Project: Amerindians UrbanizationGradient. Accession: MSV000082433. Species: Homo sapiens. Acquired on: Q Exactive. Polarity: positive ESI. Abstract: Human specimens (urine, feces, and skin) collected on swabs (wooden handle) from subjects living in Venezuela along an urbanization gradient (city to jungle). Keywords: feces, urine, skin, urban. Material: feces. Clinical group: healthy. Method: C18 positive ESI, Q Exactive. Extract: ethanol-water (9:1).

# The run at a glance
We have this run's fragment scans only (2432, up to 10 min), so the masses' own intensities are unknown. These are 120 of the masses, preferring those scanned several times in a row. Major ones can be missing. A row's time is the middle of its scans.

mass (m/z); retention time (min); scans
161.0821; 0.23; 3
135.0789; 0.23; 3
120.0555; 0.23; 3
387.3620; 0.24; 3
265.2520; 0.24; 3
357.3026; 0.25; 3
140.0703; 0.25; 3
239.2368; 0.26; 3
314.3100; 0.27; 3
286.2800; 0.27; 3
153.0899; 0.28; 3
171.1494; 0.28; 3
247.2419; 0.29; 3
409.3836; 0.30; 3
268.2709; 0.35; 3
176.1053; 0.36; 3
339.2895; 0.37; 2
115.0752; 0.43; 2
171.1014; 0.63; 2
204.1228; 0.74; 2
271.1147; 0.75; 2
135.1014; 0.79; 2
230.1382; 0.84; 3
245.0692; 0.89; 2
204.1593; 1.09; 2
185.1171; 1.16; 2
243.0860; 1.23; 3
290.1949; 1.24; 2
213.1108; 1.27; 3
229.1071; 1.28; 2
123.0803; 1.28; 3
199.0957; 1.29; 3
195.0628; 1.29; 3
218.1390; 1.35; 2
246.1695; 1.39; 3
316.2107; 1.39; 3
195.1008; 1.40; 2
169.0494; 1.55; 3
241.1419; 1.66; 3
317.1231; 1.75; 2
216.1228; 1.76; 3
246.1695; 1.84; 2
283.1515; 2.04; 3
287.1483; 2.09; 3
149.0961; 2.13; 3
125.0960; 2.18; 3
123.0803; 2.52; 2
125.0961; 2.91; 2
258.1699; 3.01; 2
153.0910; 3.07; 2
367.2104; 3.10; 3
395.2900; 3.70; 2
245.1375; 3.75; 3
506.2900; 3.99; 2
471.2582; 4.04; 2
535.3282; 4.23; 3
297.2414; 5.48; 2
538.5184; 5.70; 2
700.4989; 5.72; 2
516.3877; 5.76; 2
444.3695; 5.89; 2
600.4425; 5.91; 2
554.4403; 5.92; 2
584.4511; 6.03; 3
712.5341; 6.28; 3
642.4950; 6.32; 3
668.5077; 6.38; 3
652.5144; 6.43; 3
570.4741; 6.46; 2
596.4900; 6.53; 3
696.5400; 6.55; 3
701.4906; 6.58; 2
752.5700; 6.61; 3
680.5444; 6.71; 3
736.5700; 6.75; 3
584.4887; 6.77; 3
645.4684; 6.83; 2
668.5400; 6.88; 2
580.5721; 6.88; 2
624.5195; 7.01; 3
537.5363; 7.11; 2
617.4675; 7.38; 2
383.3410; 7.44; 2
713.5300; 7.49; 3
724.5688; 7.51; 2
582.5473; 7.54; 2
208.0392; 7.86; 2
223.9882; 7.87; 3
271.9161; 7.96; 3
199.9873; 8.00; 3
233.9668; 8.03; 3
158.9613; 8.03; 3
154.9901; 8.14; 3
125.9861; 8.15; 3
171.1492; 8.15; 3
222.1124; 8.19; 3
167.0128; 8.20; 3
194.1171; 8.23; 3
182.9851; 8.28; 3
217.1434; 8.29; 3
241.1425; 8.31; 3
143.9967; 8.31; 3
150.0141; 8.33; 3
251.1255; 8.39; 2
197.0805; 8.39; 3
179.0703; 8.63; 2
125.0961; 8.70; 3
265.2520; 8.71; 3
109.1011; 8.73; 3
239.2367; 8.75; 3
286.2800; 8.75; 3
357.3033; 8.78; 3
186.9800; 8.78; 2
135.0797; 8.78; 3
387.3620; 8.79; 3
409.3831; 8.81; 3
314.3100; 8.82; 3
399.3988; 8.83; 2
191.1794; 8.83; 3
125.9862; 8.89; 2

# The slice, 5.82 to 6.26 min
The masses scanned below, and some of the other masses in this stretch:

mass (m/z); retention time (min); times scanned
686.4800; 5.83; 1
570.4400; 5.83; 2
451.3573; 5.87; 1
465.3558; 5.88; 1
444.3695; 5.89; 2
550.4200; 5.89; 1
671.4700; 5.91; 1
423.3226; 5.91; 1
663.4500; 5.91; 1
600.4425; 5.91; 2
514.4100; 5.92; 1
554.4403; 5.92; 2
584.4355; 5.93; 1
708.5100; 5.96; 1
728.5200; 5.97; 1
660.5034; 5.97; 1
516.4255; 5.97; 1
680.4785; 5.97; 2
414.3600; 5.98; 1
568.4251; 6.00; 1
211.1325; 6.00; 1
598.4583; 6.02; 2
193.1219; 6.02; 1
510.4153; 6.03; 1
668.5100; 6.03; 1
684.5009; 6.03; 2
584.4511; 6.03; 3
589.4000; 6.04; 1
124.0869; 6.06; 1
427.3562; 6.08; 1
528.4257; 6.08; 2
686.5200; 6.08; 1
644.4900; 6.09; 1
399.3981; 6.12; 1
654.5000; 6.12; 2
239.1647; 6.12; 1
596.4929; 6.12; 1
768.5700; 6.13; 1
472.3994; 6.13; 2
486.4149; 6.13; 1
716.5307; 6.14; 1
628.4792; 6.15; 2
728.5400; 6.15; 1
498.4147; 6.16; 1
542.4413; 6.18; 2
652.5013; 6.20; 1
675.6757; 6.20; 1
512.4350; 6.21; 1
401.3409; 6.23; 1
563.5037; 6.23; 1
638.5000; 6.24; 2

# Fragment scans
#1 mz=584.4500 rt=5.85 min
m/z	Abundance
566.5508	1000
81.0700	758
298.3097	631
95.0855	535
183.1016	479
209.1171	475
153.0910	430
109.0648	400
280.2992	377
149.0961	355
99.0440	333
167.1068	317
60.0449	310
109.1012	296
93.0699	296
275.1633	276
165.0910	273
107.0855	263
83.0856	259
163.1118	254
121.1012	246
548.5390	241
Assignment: Composition C33H62NO7+; not identified further. Estimated probability 0.93.
Peak assignments:
  298.3097 C19H40NO+
  280.2992 C19H38N+
  275.1633 C17H23O3+
  209.1171 C12H17O3+
  183.1016 C10H15O3+
  167.1068 C10H15O2+
  165.0910 C10H13O2+
  163.1118 C11H15O+
  153.0910 C9H13O2+
  109.1012 C8H13+
  109.0648 C7H9O+
  107.0855 C8H11+
  99.0440 C5H7O2+
  95.0855 C7H11+
  93.0699 C7H9+
  83.0856 C6H11+
  81.0700 C6H9+

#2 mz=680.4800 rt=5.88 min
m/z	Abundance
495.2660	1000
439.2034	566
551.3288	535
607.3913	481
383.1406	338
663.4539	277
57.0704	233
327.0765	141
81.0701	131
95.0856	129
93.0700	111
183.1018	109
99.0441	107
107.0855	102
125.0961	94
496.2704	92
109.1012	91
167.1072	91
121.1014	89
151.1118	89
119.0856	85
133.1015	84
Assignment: Tentatively Tris(2,4-di-tert-butylphenyl)phosphate, CC(C)(C)c1ccc(OP(=O)(Oc2ccc(C(C)(C)C)cc2C(C)(C)C)Oc2ccc(C(C)(C)C)cc2C(C)(C)C)c(C(C)(C)C)c1 or a related isomer (C42H63O4P, [M+NH4]+). Estimated probability 0.58.
Peak assignments:
  663.4539 C42H64O4P+ (loss of NH3)
  607.3913 C38H56O4P+ (loss of C4H11N)
  551.3288 C34H48O4P+
  495.2660 C30H40O4P+
  439.2034 C26H32O4P+
  383.1406 C22H24O4P+
  327.0765 C18H16O4P+
  151.1118 C10H15O+
  119.0856 C9H11+
  109.1012 C8H13+
  107.0855 C8H11+
  95.0856 C7H11+
  93.0700 C7H9+
  81.0701 C6H9+
  57.0704 C4H9+
Chance of each structure for C42H63O4P [M+NH4]+:
  Tris(2,4-di-tert-butylphenyl)phosphate, CC(C)(C)c1ccc(OP(=O)(Oc2ccc(C(C)(C)C)cc2C(C)(C)C)Oc2ccc(C(C)(C)C)cc2C(C)(C)C)c(C(C)(C)C)c1 (45%)
  not listed (55%)

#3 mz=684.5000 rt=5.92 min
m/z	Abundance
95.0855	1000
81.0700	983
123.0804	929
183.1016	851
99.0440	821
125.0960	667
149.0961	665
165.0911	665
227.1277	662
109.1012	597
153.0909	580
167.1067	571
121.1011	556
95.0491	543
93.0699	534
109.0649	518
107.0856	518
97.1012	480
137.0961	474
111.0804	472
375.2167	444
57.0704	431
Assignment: Best ion formula, uncertain: C38H70NO9+. This ion alone may not settle the call. Estimated probability 0.61.
Peak assignments:
  375.2167 C22H31O5+
  227.1277 C12H19O4+
  183.1016 C10H15O3+
  167.1067 C10H15O2+
  165.0911 C10H13O2+
  153.0909 C9H13O2+
  137.0961 C9H13O+
  111.0804 C7H11O+
  109.1012 C8H13+
  109.0649 C7H9O+
  107.0856 C8H11+
  99.0440 C5H7O2+
  97.1012 C7H13+
  95.0855 C7H11+
  95.0491 C6H7O+
  93.0699 C7H9+
  81.0700 C6H9+
  57.0704 C4H9+

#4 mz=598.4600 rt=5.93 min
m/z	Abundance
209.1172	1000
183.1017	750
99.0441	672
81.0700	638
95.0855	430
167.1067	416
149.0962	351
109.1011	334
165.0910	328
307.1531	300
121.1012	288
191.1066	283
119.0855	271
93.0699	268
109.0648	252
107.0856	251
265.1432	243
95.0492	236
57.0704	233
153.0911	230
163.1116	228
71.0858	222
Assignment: Formula candidates: C34H65NO5P+ 0.10. Low-mass fragments fit 119.0855 C9H11+, 109.1011 C8H13+, 107.0856 C8H11+, 95.0855 C7H11+, 93.0699 C7H9+, 81.0700 C6H9+, 71.0858 C5H11+, 57.0704 C4H9+.

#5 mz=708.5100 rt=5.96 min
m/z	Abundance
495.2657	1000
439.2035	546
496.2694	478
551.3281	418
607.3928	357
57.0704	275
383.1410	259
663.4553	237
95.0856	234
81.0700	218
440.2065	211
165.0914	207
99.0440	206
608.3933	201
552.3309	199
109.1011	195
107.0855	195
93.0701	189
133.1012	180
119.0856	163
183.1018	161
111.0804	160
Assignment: Formula candidates: C37H76NO7P2+ 0.13. Neutral losses: C2H7N to 663.4553. Low-mass fragments fit 119.0856 C9H11+, 109.1011 C8H13+, 107.0855 C8H11+, 95.0856 C7H11+, 93.0701 C7H9+, 81.0700 C6H9+, 57.0704 C4H9+.

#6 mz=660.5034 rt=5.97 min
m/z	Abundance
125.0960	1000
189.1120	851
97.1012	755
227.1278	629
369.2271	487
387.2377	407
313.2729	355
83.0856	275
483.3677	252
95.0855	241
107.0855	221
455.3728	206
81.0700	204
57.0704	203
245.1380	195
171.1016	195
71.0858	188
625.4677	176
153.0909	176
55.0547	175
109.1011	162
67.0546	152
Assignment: Best ion formula, uncertain: C36H70NO9+.
Peak assignments:
  625.4677 C36H65O8+ (loss of H2O + NH3)
  483.3677 C28H51O6+
  455.3728 C27H51O5+
  387.2377 C20H35O7+
  313.2729 C19H37O3+
  245.1380 C12H21O5+
  227.1278 C12H19O4+
  189.1120 C9H17O4+
  171.1016 C9H15O3+
  153.0909 C9H13O2+
  109.1011 C8H13+
  107.0855 C8H11+
  97.1012 C7H13+
  95.0855 C7H11+
  83.0856 C6H11+
  81.0700 C6H9+
  71.0858 C5H11+
  67.0546 C5H7+
  57.0704 C4H9+
  55.0547 C4H7+

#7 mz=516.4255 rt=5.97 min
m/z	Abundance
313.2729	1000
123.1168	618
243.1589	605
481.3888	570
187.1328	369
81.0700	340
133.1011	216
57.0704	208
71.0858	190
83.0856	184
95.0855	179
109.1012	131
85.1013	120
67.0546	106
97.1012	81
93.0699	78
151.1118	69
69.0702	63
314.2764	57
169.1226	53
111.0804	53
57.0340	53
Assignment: Best ion formula, uncertain: C29H58NO6+.
Peak assignments:
  481.3888 C29H53O5+ (loss of H2O + NH3)
  313.2729 C19H37O3+
  243.1589 C13H23O4+
  187.1328 C10H19O3+
  169.1226 C10H17O2+
  151.1118 C10H15O+
  123.1168 C9H15+
  111.0804 C7H11O+
  109.1012 C8H13+
  97.1012 C7H13+
  95.0855 C7H11+
  93.0699 C7H9+
  85.1013 C6H13+
  83.0856 C6H11+
  81.0700 C6H9+
  71.0858 C5H11+
  69.0702 C5H9+
  67.0546 C5H7+
  57.0704 C4H9+
  57.0340 C3H5O+

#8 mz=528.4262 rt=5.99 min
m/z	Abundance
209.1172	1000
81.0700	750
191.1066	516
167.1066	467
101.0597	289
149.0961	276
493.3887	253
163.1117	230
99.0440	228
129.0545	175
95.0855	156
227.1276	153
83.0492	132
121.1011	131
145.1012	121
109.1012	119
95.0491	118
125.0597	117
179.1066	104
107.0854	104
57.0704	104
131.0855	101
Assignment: Ion C30H58NO6+, likely [M+NH4]+ of C30H54O6; structure open. Estimated probability 0.95.
Peak assignments:
  493.3887 C30H53O5+ (loss of H2O + NH3)
  227.1276 C12H19O4+
  209.1172 C12H17O3+
  191.1066 C12H15O2+
  179.1066 C11H15O2+
  167.1066 C10H15O2+
  163.1117 C11H15O+
  145.1012 C11H13+
  131.0855 C10H11+
  129.0545 C6H9O3+
  125.0597 C7H9O2+
  109.1012 C8H13+
  107.0854 C8H11+
  101.0597 C5H9O2+
  99.0440 C5H7O2+
  95.0855 C7H11+
  95.0491 C6H7O+
  83.0492 C5H7O+
  81.0700 C6H9+
  57.0704 C4H9+

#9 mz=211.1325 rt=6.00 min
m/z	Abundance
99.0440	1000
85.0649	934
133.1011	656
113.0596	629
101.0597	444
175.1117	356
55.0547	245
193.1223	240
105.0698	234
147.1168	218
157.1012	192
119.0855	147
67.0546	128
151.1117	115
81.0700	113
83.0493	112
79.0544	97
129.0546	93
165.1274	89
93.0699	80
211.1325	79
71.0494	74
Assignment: Composition C12H19O3+; not identified further. Estimated probability 1.00.
Peak assignments:
  211.1325 precursor
  193.1223 C12H17O2+ (loss of H2O)
  175.1117 C12H15O+ (loss of 2 H2O)
  165.1274 C11H17O+ (loss of CH2O2)
  157.1012 C12H13+ (loss of 3 H2O)
  151.1117 C10H15O+ (loss of C2H4O2)
  147.1168 C11H15+ (loss of CH2O2 + H2O)
  129.0546 C6H9O3+ (loss of C6H10)
  119.0855 C9H11+ (loss of C3H8O3)
  113.0596 C6H9O2+ (loss of C6H10O)
  105.0698 C8H9+
  101.0597 C5H9O2+
  99.0440 C5H7O2+
  93.0699 C7H9+
  85.0649 C5H9O+
  83.0493 C5H7O+
  81.0700 C6H9+
  79.0544 C6H7+
  71.0494 C4H7O+
  67.0546 C5H7+
  55.0547 C4H7+

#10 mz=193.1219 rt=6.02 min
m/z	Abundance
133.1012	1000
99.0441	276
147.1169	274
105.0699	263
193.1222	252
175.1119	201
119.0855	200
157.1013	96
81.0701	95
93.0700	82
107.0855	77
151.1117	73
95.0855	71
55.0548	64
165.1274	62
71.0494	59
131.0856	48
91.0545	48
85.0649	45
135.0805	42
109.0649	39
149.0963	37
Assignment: Composition C12H17O2+; not identified further. Estimated probability 1.00.
Peak assignments:
  193.1222 precursor
  175.1119 C12H15O+ (loss of H2O)
  165.1274 C11H17O+ (loss of CO)
  157.1013 C12H13+ (loss of 2 H2O)
  151.1117 C10H15O+ (loss of C2H2O)
  147.1169 C11H15+ (loss of CH2O2)
  131.0856 C10H11+ (loss of C2H6O2)
  119.0855 C9H11+ (loss of C3H6O2)
  107.0855 C8H11+ (loss of C4H6O2)
  105.0699 C8H9+ (loss of C4H8O2)
  99.0441 C5H7O2+ (loss of C7H10)
  95.0855 C7H11+ (loss of C5H6O2)
  93.0700 C7H9+
  91.0545 C7H7+
  85.0649 C5H9O+
  81.0701 C6H9+
  71.0494 C4H7O+
  55.0548 C4H7+

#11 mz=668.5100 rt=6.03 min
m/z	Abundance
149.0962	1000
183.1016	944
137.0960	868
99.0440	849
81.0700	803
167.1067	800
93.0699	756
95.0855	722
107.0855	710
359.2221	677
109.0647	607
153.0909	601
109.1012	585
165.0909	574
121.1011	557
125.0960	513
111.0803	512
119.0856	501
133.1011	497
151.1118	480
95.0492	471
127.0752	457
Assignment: Ion C38H70NO8+, likely [M+NH4]+ of C38H66O8; structure open. Estimated probability 0.76.
Peak assignments:
  359.2221 C22H31O4+
  183.1016 C10H15O3+
  167.1067 C10H15O2+
  165.0909 C10H13O2+
  153.0909 C9H13O2+
  151.1118 C10H15O+
  137.0960 C9H13O+
  127.0752 C7H11O2+
  119.0856 C9H11+
  111.0803 C7H11O+
  109.1012 C8H13+
  109.0647 C7H9O+
  107.0855 C8H11+
  99.0440 C5H7O2+
  95.0855 C7H11+
  95.0492 C6H7O+
  93.0699 C7H9+
  81.0700 C6H9+

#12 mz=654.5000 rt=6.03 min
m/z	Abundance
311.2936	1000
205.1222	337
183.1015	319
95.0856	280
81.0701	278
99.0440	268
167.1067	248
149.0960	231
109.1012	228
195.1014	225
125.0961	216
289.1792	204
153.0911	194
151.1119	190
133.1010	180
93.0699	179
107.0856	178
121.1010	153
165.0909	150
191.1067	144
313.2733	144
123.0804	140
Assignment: Low-mass fragments fit 109.1012 C8H13+, 107.0856 C8H11+, 95.0856 C7H11+, 93.0699 C7H9+, 81.0701 C6H9+.

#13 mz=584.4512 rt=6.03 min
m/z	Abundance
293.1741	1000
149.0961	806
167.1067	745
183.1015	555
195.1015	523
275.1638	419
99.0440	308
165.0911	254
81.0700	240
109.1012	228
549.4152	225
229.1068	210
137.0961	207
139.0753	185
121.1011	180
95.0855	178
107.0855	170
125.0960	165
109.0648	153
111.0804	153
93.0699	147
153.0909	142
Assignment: Best ion formula, uncertain: C33H62NO7+. Estimated probability 0.58.
Peak assignments:
  549.4152 C33H57O6+ (loss of H2O + NH3)
  293.1741 C17H25O4+
  275.1638 C17H23O3+
  229.1068 C11H17O5+
  195.1015 C11H15O3+
  183.1015 C10H15O3+
  167.1067 C10H15O2+
  165.0911 C10H13O2+
  153.0909 C9H13O2+
  139.0753 C8H11O2+
  137.0961 C9H13O+
  111.0804 C7H11O+
  109.1012 C8H13+
  109.0648 C7H9O+
  107.0855 C8H11+
  99.0440 C5H7O2+
  95.0855 C7H11+
  93.0699 C7H9+
  81.0700 C6H9+

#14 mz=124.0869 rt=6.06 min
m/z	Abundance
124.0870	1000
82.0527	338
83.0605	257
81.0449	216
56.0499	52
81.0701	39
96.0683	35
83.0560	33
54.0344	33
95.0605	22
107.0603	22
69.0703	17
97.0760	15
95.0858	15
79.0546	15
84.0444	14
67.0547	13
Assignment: Composition C6H10N3+; not identified further. Estimated probability 1.00.
Peak assignments:
  124.0870 precursor
  107.0603 C6H7N2+ (loss of NH3)
  97.0760 C5H9N2+ (loss of HCN)
  95.0605 C5H7N2+ (loss of CH3N)
  83.0605 C4H7N2+ (loss of C2H3N)
  81.0449 C4H5N2+ (loss of C2H5N)
  69.0703 C5H9+ (loss of CHN3)
  56.0499 C3H6N+ (loss of C3H4N2)
  54.0344 C3H4N+ (loss of C3H6N2)

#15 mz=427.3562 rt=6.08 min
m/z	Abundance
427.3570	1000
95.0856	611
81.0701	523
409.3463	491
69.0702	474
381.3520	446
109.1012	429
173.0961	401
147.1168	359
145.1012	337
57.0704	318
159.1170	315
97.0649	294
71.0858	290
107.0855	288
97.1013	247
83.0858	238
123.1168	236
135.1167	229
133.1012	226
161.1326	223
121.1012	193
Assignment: Composition C29H47O2+; not identified further. Estimated probability 1.00.
Peak assignments:
  427.3570 precursor
  409.3463 C29H45O+ (loss of H2O)
  381.3520 C28H45+ (loss of CH2O2)
  173.0961 C12H13O+
  161.1326 C12H17+
  159.1170 C12H15+
  147.1168 C11H15+
  145.1012 C11H13+
  123.1168 C9H15+
  109.1012 C8H13+
  107.0855 C8H11+
  97.1013 C7H13+
  97.0649 C6H9O+
  95.0856 C7H11+
  83.0858 C6H11+
  81.0701 C6H9+
  71.0858 C5H11+
  69.0702 C5H9+
  57.0704 C4H9+

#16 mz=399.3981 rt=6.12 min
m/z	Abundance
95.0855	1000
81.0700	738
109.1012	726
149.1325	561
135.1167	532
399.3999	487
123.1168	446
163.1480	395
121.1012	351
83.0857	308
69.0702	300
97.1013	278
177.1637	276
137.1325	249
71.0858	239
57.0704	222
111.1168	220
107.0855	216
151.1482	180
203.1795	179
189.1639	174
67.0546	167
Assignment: Composition C29H51+; not identified further. Estimated probability 0.92. Class: Steroids and steroid derivatives.
Peak assignments:
  399.3999 precursor
  203.1795 C15H23+
  189.1639 C14H21+
  177.1637 C13H21+
  163.1480 C12H19+
  151.1482 C11H19+
  149.1325 C11H17+
  137.1325 C10H17+
  123.1168 C9H15+
  111.1168 C8H15+
  109.1012 C8H13+
  107.0855 C8H11+
  97.1013 C7H13+
  95.0855 C7H11+
  83.0857 C6H11+
  81.0700 C6H9+
  71.0858 C5H11+
  69.0702 C5H9+
  67.0546 C5H7+
  57.0704 C4H9+

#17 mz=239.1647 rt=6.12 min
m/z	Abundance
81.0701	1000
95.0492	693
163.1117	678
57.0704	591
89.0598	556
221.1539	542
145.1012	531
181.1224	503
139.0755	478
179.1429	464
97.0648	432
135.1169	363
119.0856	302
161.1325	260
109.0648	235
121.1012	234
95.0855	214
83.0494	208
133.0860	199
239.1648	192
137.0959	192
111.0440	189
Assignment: Composition C14H23O3+; not identified further. Estimated probability 0.91.
Peak assignments:
  239.1648 precursor
  221.1539 C14H21O2+ (loss of H2O)
  181.1224 C11H17O2+ (loss of C3H6O)
  179.1429 C12H19O+ (loss of C2H4O2)
  163.1117 C11H15O+ (loss of C3H8O2)
  161.1325 C12H17+ (loss of C2H6O3)
  145.1012 C11H13+
  139.0755 C8H11O2+
  137.0959 C9H13O+
  119.0856 C9H11+
  111.0440 C6H7O2+
  109.0648 C7H9O+
  97.0648 C6H9O+
  95.0855 C7H11+
  95.0492 C6H7O+
  83.0494 C5H7O+
  81.0701 C6H9+
  57.0704 C4H9+

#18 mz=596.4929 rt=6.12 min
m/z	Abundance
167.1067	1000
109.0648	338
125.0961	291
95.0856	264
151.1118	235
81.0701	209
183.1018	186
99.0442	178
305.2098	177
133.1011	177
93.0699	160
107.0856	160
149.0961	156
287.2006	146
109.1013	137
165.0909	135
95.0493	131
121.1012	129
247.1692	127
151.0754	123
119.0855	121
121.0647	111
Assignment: Low-mass fragments fit 119.0855 C9H11+, 109.1013 C8H13+, 107.0856 C8H11+, 95.0856 C7H11+, 93.0699 C7H9+, 81.0701 C6H9+.

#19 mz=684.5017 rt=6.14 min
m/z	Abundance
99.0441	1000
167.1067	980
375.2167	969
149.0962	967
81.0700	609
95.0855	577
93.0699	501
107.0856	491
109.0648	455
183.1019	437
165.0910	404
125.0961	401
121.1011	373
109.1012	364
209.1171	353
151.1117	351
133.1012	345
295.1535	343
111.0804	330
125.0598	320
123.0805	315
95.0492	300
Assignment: Best ion formula, uncertain: C38H70NO9+. This ion alone may not settle the call. Estimated probability 0.63.
Peak assignments:
  375.2167 C22H31O5+
  295.1535 C16H23O5+
  209.1171 C12H17O3+
  183.1019 C10H15O3+
  167.1067 C10H15O2+
  165.0910 C10H13O2+
  151.1117 C10H15O+
  125.0598 C7H9O2+
  111.0804 C7H11O+
  109.1012 C8H13+
  109.0648 C7H9O+
  107.0856 C8H11+
  99.0441 C5H7O2+
  95.0855 C7H11+
  95.0492 C6H7O+
  93.0699 C7H9+
  81.0700 C6H9+

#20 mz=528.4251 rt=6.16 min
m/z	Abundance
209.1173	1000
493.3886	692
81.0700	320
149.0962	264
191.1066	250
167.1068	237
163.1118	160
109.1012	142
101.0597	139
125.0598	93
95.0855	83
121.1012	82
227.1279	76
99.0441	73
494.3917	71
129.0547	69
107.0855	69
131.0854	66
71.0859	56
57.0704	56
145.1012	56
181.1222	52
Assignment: Ion C30H58NO6+, likely [M+NH4]+ of C30H54O6; structure open. Estimated probability 0.95.
Peak assignments:
  493.3886 C30H53O5+ (loss of H2O + NH3)
  227.1279 C12H19O4+
  209.1173 C12H17O3+
  191.1066 C12H15O2+
  181.1222 C11H17O2+
  167.1068 C10H15O2+
  163.1118 C11H15O+
  145.1012 C11H13+
  131.0854 C10H11+
  129.0547 C6H9O3+
  125.0598 C7H9O2+
  109.1012 C8H13+
  107.0855 C8H11+
  101.0597 C5H9O2+
  99.0441 C5H7O2+
  95.0855 C7H11+
  81.0700 C6H9+
  71.0859 C5H11+
  57.0704 C4H9+

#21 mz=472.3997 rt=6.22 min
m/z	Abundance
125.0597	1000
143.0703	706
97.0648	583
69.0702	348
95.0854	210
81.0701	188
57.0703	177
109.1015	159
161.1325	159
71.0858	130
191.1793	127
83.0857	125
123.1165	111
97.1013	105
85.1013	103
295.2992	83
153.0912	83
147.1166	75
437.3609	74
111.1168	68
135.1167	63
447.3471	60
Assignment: Ion C27H54NO5+, likely [M+NH4]+ of C27H50O5; structure open. Estimated probability 0.97. Class: Fatty Acyls.
Peak assignments:
  437.3609 C27H49O4+ (loss of H2O + NH3)
  295.2992 C20H39O+
  191.1793 C14H23+
  161.1325 C12H17+
  153.0912 C9H13O2+
  147.1166 C11H15+
  143.0703 C7H11O3+
  125.0597 C7H9O2+
  123.1165 C9H15+
  111.1168 C8H15+
  109.1015 C8H13+
  97.1013 C7H13+
  97.0648 C6H9O+
  95.0854 C7H11+
  85.1013 C6H13+
  83.0857 C6H11+
  81.0701 C6H9+
  71.0858 C5H11+
  69.0702 C5H9+
  57.0703 C4H9+

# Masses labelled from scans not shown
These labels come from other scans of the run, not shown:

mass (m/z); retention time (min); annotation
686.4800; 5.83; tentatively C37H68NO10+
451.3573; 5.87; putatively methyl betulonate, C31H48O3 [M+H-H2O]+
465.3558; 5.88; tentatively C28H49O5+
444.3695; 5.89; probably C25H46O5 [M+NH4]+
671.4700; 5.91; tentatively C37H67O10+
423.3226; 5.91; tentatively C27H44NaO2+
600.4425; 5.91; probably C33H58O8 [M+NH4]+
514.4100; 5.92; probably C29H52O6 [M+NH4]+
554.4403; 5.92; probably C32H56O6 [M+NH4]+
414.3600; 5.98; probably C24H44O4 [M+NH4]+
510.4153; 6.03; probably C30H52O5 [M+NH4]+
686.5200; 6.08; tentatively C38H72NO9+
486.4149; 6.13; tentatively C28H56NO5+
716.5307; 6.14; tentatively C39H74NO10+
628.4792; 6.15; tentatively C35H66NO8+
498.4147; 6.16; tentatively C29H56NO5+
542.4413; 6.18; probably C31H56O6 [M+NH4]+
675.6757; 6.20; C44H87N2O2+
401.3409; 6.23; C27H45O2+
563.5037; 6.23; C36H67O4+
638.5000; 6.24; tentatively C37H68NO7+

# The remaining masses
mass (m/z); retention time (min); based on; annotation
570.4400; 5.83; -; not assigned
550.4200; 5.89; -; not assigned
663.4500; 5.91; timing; probably [M+H]+ of the molecule that gives 680.4785 (tentatively Tris(2,4-di-tert-butylphenyl)phosphate or an isomer), usually a lab contaminant
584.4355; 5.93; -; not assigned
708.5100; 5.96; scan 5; not assigned
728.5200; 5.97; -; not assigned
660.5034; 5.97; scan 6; tentatively C36H70NO9+
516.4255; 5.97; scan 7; tentatively C29H58NO6+
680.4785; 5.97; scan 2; tentatively Tris(2,4-di-tert-butylphenyl)phosphate or an isomer, C42H63O4P [M+NH4]+, usually a lab contaminant
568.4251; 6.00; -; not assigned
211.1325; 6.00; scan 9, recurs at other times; C12H19O3+ (perhaps background, or a peak's tail)
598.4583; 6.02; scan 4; not assigned
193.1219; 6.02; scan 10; C12H17O2+
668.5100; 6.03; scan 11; probably C38H66O8 [M+NH4]+
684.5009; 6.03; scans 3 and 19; tentatively C38H70NO9+
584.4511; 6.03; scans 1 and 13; C33H62NO7+
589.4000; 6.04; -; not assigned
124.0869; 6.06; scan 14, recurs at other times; C6H10N3+ (perhaps background, or a peak's tail)
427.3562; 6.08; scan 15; C29H47O2+
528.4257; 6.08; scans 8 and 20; probably C30H54O6 [M+NH4]+
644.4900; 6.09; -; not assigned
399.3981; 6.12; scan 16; C29H51+
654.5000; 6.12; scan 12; not assigned
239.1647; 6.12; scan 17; C14H23O3+
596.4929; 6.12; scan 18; not assigned
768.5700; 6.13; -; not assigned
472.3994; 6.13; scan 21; probably C27H50O5 [M+NH4]+
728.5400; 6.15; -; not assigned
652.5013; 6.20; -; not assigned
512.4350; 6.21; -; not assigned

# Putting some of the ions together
- At 5.97 min, 2 masses probably come from one molecule, tentatively Tris(2,4-di-tert-butylphenyl)phosphate or an isomer (C42H63O4P), usually a lab contaminant: 680.4785 [M+NH4]+ and 663.4500 [M+H]+.